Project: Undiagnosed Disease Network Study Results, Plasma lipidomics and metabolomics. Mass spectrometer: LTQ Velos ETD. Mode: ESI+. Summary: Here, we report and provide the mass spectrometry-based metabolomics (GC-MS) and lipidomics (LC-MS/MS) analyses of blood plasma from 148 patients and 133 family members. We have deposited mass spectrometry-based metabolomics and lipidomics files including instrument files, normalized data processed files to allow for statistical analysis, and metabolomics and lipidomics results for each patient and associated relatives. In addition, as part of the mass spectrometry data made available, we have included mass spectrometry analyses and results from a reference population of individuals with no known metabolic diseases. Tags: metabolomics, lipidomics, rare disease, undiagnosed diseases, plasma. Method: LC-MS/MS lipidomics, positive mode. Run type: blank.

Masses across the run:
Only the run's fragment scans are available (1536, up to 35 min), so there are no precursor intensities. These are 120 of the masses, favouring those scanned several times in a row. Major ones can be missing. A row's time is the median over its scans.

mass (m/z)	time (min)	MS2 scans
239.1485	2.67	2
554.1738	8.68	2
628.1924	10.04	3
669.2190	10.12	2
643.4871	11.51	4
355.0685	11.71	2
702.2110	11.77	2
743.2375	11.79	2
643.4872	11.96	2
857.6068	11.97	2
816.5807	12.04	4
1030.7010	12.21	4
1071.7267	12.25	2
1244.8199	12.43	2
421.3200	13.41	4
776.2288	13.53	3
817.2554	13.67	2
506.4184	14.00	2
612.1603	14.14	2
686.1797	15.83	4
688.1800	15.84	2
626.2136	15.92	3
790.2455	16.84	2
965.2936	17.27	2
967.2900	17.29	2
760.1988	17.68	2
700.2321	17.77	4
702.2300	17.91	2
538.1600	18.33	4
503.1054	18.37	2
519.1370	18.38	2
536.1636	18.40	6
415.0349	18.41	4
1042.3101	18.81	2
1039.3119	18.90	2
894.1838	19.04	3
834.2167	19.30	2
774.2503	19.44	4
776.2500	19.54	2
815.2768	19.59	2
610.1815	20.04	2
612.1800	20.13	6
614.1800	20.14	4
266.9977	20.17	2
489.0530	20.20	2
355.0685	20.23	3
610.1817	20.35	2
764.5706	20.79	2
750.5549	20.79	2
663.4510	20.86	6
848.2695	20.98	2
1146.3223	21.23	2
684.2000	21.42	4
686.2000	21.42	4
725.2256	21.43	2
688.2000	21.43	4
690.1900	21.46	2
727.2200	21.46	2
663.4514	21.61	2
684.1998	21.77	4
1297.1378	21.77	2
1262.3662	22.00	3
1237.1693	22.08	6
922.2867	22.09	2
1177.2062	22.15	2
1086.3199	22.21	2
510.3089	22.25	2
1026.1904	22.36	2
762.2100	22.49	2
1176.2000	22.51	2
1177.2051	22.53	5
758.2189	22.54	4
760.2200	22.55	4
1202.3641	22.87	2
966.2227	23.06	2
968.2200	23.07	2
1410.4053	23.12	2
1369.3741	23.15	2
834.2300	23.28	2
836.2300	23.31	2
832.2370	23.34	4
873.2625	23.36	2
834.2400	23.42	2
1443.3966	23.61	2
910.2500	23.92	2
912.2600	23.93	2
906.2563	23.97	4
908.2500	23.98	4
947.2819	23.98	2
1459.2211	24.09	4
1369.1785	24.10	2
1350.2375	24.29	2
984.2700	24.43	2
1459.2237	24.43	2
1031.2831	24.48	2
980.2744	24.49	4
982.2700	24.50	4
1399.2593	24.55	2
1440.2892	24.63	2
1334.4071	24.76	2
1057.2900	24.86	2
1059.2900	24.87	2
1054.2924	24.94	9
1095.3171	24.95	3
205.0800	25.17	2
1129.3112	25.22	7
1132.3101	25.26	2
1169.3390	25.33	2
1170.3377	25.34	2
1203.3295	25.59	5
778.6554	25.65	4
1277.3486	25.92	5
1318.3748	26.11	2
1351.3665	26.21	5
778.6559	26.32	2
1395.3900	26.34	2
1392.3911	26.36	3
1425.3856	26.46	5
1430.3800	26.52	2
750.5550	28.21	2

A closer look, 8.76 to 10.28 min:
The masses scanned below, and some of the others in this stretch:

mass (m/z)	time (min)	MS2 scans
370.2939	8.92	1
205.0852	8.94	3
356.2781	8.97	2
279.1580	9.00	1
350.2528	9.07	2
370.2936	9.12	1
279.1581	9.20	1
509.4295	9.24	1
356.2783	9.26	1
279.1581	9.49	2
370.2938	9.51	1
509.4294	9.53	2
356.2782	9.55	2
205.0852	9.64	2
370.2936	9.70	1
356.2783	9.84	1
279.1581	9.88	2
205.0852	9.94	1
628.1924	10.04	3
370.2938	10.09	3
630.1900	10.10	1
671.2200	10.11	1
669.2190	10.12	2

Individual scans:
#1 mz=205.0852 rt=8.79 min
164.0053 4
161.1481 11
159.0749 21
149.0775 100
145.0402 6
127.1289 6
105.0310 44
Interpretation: Tentative composition C12H13O3+. A better scan would help confirm this. Much of the strong signal is not assigned to this ion.

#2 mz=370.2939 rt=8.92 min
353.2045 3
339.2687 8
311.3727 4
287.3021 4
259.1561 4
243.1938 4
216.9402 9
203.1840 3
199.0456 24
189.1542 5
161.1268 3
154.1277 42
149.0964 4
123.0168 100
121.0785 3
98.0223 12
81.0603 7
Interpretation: Tentative composition C21H40NO4+. A better scan would help confirm this. Much of the strong signal is not assigned to this ion.

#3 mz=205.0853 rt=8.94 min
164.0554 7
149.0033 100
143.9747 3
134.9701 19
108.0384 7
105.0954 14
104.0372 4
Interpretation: Tentative composition C12H13O3+. A better scan would help confirm this. Much of the strong signal is not assigned to this ion.

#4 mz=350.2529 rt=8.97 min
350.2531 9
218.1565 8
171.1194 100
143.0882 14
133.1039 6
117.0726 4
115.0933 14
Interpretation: Ranked ion formulas (unconfirmed): C21H36NOS+, score 0.30.

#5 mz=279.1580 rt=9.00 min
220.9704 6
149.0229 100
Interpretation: Likely formula C16H22O4 ([M+H]+, ion C16H23O4+). (p = 0.96).
Peak formulas, by exact mass: m/z 149.0229 C8H5O3+

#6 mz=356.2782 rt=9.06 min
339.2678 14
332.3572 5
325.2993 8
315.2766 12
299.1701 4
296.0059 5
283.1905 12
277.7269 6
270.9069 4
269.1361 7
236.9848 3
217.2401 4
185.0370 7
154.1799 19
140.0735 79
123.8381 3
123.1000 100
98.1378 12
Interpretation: Tentative composition C20H38NO4+. Much of the strong signal is not assigned to this ion.

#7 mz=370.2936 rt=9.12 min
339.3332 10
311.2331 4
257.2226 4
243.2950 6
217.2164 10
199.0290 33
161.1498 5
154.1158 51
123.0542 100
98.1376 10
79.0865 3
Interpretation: Tentative composition C21H40NO4+. A better scan would help confirm this. Much of the strong signal is not assigned to this ion.

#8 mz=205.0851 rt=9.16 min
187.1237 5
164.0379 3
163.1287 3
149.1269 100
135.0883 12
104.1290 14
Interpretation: Tentative composition C12H13O3+. A better scan would help confirm this. Much of the strong signal is not assigned to this ion.

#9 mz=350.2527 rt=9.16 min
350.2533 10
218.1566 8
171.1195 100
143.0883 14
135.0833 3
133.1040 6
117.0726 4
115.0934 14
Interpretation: Ranked ion formulas (unconfirmed): C21H36NOS+, score 0.33.

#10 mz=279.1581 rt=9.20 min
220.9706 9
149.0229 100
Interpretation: Likely formula C16H22O4 ([M+H]+, ion C16H23O4+). (p = 0.85). Class: Benzene and substituted derivatives.
Peak formulas, by exact mass: m/z 149.0229 C8H5O3+

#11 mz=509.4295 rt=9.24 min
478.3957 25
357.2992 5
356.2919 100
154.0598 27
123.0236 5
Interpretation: Ranked ion formulas (unconfirmed): C30H57N2O4+, score 0.38.

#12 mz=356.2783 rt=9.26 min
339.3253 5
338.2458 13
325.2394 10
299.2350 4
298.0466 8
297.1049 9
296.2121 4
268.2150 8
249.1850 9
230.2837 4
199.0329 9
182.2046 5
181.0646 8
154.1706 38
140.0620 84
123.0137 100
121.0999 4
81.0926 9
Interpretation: Tentative composition C20H38NO4+. A better scan would help confirm this. (p = 0.75).
Peak formulas, by exact mass: m/z 140.0620 C11H8+•; m/z 325.2394 C19H33O4+ (CH5N lost); m/z 338.2458 C20H34O4+•

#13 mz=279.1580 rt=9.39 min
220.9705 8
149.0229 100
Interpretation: Likely formula C16H22O4 ([M+H]+, ion C16H23O4+). (p = 0.83).
Peak formulas, by exact mass: m/z 149.0229 C8H5O3+

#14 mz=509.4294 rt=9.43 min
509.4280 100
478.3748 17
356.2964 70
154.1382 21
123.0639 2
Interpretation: Tentative composition C30H57N2O4+. A better scan would help confirm this.

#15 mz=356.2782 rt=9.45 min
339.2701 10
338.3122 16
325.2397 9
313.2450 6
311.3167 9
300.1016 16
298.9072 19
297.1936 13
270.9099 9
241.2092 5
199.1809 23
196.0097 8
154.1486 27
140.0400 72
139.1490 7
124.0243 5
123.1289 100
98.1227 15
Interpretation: Tentative composition C20H38NO4+. A better scan would help confirm this. Much of the strong signal is not assigned to this ion.

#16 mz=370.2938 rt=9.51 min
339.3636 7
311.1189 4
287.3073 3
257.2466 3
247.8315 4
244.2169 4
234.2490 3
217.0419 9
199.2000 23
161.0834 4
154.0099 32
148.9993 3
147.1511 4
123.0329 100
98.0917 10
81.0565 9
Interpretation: Tentative composition C21H40NO4+. A better scan would help confirm this.

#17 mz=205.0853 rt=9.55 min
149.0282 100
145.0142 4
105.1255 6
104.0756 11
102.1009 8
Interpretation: Tentative composition C12H13O3+. Much of the strong signal is not assigned to this ion.

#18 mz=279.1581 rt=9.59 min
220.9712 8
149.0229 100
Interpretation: Likely formula C16H22O4 ([M+H]+, ion C16H23O4+). (p = 0.96).
Peak formulas, by exact mass: m/z 149.0229 C8H5O3+

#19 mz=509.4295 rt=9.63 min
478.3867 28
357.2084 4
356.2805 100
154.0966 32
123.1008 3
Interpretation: Tentative composition C30H57N2O4+. A better scan would help confirm this. (p = 0.67).
Structure candidates for C30H56N2O4 [M+H]+, most likely first: Bis(1,2,2,6,6-pentamethyl-4-piperidyl) sebacate, CN1C(C)(C)CC(OC(=O)CCCCCCCCC(=O)OC2CC(C)(C)N(C)C(C)(C)C2)CC1(C)C (0.32); bis(1,2,2,5,5-pentamethylpiperidin-4-yl) decanedioate, CN1CC(C)(C)C(OC(=O)CCCCCCCCC(=O)OC2CC(C)(C)N(C)CC2(C)C)CC1(C)C (0.05); CN1C(OC(=O)C(CCCCCCCC(=O)O)C2CCC(C)(C)C(C)(C)N2C)CCC(C)(C)C1(C)C (0.04); CN1CCC(OC(=O)C(CCCCCCCC(=O)O)C2CCN(C)C(C)(C)C2(C)C)C(C)(C)C1(C)C (0.03); none of these (0.56)
Peak formulas, by exact mass: m/z 356.2805 C20H38NO4+; m/z 478.3867 C29H52NO4+ (CH5N lost)

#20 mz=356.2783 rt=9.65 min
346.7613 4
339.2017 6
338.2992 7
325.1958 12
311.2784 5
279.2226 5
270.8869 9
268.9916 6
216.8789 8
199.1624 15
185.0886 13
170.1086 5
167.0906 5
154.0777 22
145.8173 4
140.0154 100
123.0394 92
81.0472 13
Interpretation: Tentative composition C20H38NO4+. Much of the strong signal is not assigned to this ion.

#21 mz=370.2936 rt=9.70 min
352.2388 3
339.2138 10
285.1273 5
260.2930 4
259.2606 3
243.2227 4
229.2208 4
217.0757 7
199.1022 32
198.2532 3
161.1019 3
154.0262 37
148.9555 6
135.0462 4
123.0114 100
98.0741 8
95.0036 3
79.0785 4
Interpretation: Tentative composition C21H40NO4+. A better scan would help confirm this.

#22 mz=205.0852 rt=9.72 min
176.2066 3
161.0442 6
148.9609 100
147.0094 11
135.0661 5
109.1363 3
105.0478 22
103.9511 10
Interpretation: Tentative composition C12H13O3+. A better scan would help confirm this. Much of the strong signal is not assigned to this ion.

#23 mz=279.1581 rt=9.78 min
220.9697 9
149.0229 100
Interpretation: Likely formula C16H22O4 ([M+H]+, ion C16H23O4+). (p = 0.96). Class: Benzene and substituted derivatives.
Peak formulas, by exact mass: m/z 149.0229 C8H5O3+

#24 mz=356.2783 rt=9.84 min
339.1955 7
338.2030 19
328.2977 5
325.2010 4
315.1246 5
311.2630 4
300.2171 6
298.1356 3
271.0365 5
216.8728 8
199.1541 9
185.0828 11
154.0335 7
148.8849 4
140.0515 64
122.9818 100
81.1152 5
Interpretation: Tentative composition C20H38NO4+. A better scan would help confirm this. Much of the strong signal is not assigned to this ion.

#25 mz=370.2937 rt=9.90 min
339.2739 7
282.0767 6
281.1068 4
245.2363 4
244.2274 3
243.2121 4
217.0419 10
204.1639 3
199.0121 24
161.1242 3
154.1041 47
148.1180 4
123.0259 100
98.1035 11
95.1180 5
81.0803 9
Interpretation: Tentative composition C21H40NO4+. A better scan would help confirm this. Much of the strong signal is not assigned to this ion.

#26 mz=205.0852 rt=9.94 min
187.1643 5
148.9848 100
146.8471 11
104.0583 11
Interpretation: Tentative composition C12H13O3+. A better scan would help confirm this. Much of the strong signal is not assigned to this ion.

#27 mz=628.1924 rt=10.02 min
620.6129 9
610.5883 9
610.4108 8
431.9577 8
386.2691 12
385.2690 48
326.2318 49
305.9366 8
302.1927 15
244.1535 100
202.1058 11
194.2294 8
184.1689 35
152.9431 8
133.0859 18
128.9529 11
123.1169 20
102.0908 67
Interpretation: Likely siloxane background ion. A better scan would help confirm this. (p = 0.93)

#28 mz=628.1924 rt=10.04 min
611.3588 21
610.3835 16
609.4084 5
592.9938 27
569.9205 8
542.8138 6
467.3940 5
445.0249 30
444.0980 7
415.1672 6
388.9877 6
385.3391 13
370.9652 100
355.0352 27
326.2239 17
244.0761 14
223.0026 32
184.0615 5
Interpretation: Likely siloxane background ion. A better scan would help confirm this. (p = 0.93)

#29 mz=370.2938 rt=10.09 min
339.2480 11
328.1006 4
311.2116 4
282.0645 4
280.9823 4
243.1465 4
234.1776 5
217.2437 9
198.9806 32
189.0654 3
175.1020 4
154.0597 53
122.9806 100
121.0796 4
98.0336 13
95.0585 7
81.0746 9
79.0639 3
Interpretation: Tentative composition C21H40NO4+. A better scan would help confirm this. Much of the strong signal is not assigned to this ion.

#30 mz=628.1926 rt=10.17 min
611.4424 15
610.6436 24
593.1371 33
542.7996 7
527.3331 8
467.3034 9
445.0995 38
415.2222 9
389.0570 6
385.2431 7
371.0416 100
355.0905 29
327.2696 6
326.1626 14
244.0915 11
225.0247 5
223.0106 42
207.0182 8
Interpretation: Likely siloxane background ion. A better scan would help confirm this. (p = 0.91)

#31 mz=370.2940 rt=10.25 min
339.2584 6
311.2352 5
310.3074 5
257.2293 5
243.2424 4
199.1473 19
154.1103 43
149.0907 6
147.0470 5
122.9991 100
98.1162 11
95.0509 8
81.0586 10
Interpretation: Tentative composition C21H40NO4+. A better scan would help confirm this. Much of the strong signal is not assigned to this ion.

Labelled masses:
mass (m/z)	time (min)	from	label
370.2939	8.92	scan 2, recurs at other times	tentatively C21H40NO4+ (the spectrum may be mixed) (perhaps background, or a peak's tail)
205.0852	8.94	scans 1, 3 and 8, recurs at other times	tentatively C12H13O3+ (the spectrum may be mixed) (perhaps background, or a peak's tail)
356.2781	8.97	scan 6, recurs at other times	tentatively C20H38NO4+ (the spectrum may be mixed) (perhaps background, or a peak's tail)
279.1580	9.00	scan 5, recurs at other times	probably C16H22O4 [M+H]+ (perhaps background, or a peak's tail)
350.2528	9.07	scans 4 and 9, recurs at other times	unlabelled (perhaps background, or a peak's tail)
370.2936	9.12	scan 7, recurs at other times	tentatively C21H40NO4+ (the spectrum may be mixed) (perhaps background, or a peak's tail)
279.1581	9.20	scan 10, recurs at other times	probably C16H22O4 [M+H]+ (perhaps background, or a peak's tail)
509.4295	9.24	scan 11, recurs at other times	unlabelled (perhaps background, or a peak's tail)
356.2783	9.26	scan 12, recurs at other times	tentatively C20H38NO4+ (perhaps background, or a peak's tail)
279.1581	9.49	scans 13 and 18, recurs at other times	probably C16H22O4 [M+H]+ (perhaps background, or a peak's tail)
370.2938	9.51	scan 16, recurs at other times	tentatively C21H40NO4+ (perhaps background, or a peak's tail)
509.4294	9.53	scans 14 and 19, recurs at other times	tentatively C30H57N2O4+ (perhaps background, or a peak's tail)
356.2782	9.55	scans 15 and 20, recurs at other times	tentatively C20H38NO4+ (the spectrum may be mixed) (perhaps background, or a peak's tail)
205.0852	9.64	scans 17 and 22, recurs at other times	tentatively C12H13O3+ (the spectrum may be mixed) (perhaps background, or a peak's tail)
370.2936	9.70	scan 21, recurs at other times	tentatively C21H40NO4+ (perhaps background, or a peak's tail)
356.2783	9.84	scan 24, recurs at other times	tentatively C20H38NO4+ (the spectrum may be mixed) (perhaps background, or a peak's tail)
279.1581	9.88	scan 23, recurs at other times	probably C16H22O4 [M+H]+ (perhaps background, or a peak's tail)
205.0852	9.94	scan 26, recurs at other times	tentatively C12H13O3+ (the spectrum may be mixed) (perhaps background, or a peak's tail)
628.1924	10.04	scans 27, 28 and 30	probably a siloxane background ion
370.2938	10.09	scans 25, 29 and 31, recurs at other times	tentatively C21H40NO4+ (the spectrum may be mixed) (perhaps background, or a peak's tail)
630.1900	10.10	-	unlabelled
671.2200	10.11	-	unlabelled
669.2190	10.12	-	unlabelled